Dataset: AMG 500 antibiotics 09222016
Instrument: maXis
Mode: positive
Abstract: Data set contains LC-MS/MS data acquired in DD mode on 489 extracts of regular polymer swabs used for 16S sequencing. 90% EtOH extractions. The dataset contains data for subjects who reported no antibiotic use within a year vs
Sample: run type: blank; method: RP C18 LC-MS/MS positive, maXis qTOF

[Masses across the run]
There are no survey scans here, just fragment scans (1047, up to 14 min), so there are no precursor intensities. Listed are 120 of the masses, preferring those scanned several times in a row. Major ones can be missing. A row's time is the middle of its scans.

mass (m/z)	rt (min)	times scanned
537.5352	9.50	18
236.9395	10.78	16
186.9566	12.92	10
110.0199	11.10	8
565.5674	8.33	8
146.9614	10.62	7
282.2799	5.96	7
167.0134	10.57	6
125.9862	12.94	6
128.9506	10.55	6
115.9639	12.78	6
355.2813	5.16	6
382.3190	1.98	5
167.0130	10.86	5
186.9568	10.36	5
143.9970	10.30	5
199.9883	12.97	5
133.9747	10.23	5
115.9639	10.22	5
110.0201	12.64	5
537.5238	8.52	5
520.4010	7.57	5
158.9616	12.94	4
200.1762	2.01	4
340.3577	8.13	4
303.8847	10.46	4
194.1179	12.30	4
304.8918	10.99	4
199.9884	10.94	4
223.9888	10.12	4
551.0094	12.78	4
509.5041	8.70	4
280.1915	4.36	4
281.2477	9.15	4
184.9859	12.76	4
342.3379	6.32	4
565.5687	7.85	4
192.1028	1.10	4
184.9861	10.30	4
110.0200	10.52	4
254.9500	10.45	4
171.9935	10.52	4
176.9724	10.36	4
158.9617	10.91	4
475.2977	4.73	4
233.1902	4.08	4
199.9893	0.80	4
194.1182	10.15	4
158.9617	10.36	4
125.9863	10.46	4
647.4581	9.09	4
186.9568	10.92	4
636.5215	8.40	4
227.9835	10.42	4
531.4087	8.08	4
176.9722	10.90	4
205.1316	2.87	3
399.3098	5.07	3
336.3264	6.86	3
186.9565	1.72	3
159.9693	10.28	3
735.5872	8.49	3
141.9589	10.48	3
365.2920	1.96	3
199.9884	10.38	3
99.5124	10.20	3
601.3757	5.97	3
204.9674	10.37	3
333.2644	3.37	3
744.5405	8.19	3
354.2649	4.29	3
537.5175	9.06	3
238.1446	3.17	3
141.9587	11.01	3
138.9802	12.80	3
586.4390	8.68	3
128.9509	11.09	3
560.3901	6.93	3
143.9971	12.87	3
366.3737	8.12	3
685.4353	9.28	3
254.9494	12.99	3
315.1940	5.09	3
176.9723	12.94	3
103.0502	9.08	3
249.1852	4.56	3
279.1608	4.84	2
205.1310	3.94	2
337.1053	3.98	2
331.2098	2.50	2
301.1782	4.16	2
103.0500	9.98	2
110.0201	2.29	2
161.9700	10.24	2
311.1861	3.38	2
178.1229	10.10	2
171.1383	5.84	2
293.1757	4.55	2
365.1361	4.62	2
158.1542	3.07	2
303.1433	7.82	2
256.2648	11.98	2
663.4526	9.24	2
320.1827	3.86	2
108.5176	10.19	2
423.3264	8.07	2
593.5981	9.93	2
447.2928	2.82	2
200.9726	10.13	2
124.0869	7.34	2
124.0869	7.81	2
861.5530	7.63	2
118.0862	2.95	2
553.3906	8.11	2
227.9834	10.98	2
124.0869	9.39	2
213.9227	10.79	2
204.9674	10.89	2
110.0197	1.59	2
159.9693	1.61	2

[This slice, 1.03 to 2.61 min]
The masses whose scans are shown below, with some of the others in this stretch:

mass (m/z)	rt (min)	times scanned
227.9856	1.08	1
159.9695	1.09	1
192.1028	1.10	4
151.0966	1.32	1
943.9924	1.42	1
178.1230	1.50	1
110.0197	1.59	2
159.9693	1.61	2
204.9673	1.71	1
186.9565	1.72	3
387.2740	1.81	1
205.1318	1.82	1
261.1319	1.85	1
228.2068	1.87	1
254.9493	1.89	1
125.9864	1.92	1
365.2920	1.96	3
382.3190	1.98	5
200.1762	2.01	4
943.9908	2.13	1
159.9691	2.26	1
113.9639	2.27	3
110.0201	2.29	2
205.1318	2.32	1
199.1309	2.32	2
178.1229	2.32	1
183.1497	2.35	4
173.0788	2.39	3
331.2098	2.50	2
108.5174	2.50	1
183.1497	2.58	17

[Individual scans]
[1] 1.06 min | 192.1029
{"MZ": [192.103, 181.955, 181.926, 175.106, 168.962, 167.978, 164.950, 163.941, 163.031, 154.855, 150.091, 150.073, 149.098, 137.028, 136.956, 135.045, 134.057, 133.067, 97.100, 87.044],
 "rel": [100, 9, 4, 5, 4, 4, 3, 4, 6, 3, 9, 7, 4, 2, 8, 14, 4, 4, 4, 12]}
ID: Precursor loses C2H2O to 150.091, HNCO to 149.098. Ion formula probably C11H14NO2+. A better scan would help confirm this.

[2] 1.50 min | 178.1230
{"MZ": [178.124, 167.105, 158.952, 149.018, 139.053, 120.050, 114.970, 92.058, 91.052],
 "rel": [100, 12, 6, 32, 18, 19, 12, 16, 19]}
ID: Ion formula probably C11H16NO+.

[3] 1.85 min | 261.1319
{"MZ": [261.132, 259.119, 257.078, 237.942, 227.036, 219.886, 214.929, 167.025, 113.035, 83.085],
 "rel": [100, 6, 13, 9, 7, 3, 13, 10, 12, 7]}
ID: Ion formula probably C10H22NaO6+. This ion alone may not settle the call.

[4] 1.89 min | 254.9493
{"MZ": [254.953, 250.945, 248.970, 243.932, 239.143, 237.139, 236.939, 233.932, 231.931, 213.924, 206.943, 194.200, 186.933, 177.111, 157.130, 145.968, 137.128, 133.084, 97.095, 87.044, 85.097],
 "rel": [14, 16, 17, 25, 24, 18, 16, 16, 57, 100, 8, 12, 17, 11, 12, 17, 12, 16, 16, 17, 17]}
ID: Precursor loses H2O to 236.939.

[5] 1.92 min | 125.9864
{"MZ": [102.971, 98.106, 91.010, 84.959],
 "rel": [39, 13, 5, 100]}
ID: Probably not a sample metabolite as such: calcium adduct ion, CaC3H4NO2+. A better scan would help confirm this.

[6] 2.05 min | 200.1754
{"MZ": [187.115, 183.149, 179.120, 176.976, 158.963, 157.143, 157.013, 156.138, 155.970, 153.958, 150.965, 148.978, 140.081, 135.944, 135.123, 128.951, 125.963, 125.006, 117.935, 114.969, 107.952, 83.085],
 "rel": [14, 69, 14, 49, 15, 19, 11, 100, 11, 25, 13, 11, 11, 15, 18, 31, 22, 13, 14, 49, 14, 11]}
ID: Precursor loses NH3 to 183.149. Fragments: 183.149 C10H19N2O+, 156.138 C9H18NO+, 83.085 C6H11+. C10H22N3O+; most likely C10H21N3O as [M+H]+. No structure assigned. Some main peaks are unassigned, so the spectrum may be mixed.

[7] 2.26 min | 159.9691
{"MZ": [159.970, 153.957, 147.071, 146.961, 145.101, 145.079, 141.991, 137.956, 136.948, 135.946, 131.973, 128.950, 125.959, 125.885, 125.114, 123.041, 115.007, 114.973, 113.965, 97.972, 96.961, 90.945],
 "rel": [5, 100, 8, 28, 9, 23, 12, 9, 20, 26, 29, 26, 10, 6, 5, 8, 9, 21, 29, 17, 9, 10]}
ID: Likely inorganic or metal-containing ion.

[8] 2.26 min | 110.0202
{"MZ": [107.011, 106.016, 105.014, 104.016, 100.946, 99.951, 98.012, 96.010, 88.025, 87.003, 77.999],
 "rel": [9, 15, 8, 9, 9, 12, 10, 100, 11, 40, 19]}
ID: Likely inorganic or metal-containing ion. A better scan would help confirm this.

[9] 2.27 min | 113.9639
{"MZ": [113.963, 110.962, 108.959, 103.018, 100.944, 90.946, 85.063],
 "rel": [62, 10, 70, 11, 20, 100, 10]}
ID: Likely inorganic or metal-containing ion.

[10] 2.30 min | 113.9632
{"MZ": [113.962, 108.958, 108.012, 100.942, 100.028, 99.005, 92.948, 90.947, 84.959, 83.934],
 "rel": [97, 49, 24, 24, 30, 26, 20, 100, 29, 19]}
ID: Likely inorganic or metal-containing ion. A better scan would help confirm this.

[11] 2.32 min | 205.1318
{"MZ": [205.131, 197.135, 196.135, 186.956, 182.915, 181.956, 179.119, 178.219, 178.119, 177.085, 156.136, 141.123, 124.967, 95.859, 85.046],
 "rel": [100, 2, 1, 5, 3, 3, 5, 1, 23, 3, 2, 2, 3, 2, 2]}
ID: Ion formula C10H18N2NaO+; adduct and structure open. This ion alone may not settle the call.

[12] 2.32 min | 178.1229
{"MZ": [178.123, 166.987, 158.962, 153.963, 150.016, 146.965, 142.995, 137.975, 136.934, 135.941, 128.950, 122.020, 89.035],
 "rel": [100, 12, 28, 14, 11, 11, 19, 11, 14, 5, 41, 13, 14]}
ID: Ion formula probably C11H16NO+. A better scan would help confirm this. Some main peaks are unassigned, so the spectrum may be mixed.

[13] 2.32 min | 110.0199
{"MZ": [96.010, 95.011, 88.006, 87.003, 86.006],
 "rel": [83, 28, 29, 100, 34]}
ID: Likely inorganic or metal-containing ion. A better scan would help confirm this.

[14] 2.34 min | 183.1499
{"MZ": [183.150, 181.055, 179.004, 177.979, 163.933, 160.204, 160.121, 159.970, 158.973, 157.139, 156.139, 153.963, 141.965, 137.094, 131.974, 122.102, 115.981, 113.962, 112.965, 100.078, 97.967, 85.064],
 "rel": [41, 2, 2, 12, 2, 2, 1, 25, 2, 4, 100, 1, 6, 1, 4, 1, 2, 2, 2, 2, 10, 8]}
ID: Precursor loses HCN to 156.139. Ion formula C10H19N2O+; adduct and structure open. A better scan would help confirm this.

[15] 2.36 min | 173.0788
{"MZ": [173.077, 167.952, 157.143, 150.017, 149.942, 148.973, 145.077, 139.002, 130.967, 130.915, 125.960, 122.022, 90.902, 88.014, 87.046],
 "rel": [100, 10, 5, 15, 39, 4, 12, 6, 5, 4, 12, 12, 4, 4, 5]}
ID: Ion formula probably C6H14NaO4+. This ion alone may not settle the call.

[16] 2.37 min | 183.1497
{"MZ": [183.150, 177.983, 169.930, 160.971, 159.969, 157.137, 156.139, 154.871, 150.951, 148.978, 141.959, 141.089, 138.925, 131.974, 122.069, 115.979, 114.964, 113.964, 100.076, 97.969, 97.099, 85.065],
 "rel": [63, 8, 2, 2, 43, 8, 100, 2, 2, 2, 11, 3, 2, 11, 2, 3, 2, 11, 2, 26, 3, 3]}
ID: Precursor loses HCN to 156.139. C10H19N2O+; most likely C10H18N2O as [M+H]+. No structure assigned.

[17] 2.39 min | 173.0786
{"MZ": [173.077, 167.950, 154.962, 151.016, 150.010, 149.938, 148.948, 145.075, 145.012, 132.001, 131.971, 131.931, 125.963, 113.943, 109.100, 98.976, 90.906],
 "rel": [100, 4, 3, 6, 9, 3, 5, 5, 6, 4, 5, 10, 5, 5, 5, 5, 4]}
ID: Ion formula probably C6H14NaO4+. This ion alone may not settle the call.

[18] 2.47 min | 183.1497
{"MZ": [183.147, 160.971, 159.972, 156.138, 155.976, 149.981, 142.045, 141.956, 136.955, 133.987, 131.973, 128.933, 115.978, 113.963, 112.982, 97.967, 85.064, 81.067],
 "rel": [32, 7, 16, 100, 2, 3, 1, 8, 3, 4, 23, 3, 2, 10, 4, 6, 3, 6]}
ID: Precursor loses HCN to 156.138. C10H19N2O+; most likely C10H18N2O as [M+H]+. No structure assigned.

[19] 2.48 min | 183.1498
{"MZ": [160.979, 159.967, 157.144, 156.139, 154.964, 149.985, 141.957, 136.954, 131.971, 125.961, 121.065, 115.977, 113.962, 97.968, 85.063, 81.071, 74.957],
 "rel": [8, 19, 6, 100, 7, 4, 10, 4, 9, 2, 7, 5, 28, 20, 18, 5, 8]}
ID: Precursor loses HCN to 156.139. Fragments: 156.139 C9H18NO+, 81.071 C6H9+. C10H19N2O+; most likely C10H18N2O as [M+H]+. No structure assigned.

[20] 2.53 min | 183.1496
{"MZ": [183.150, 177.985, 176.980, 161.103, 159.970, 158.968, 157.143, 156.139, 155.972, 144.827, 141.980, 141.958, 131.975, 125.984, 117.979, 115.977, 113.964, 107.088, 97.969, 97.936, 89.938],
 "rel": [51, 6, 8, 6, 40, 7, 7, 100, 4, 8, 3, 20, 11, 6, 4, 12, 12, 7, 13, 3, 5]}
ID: Precursor loses HCN to 156.139. C10H19N2O+; most likely C10H18N2O as [M+H]+. No structure assigned.

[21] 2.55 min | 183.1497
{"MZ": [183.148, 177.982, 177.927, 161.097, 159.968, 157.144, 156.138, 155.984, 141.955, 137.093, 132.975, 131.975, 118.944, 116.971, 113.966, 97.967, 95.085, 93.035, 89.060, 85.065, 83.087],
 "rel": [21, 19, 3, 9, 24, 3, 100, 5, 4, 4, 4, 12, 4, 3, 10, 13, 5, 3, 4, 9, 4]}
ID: Precursor loses HCN to 156.138. Fragments: 156.138 C9H18NO+, 95.085 C7H11+, 85.065 C5H9O+. C10H19N2O+; most likely C10H18N2O as [M+H]+. No structure assigned.

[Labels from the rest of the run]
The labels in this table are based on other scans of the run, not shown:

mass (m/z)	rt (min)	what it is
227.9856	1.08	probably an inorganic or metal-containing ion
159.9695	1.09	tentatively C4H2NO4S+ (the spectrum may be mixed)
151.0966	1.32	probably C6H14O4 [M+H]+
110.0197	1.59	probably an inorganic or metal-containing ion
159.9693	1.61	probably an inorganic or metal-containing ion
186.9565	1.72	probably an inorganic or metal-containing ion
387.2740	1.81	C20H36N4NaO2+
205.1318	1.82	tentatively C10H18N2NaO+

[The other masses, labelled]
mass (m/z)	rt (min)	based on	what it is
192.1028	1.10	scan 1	tentatively C11H14NO2+
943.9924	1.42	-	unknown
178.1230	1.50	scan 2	tentatively C11H16NO+
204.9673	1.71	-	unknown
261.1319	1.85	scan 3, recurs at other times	tentatively C10H22NaO6+ (perhaps background, or a peak's tail)
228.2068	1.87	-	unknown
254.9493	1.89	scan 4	unknown
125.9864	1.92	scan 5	probably a calcium adduct ion
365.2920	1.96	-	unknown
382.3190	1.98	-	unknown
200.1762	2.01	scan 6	probably C10H21N3O [M+H]+ (the spectrum may be mixed)
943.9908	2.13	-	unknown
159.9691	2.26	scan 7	probably an inorganic or metal-containing ion
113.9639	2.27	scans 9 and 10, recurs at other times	probably an inorganic or metal-containing ion (perhaps background, or a peak's tail)
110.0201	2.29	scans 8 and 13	probably an inorganic or metal-containing ion
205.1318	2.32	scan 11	probably C10H18N2NaO+
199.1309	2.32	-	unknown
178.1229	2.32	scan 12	tentatively C11H16NO+ (the spectrum may be mixed)
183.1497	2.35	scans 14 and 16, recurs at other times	probably C10H18N2O [M+H]+ (perhaps background, or a peak's tail)
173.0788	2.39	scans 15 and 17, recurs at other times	tentatively C6H14NaO4+ (perhaps background, or a peak's tail)
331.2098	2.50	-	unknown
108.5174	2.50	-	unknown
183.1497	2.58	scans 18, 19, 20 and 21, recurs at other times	probably C10H18N2O [M+H]+ (perhaps background, or a peak's tail)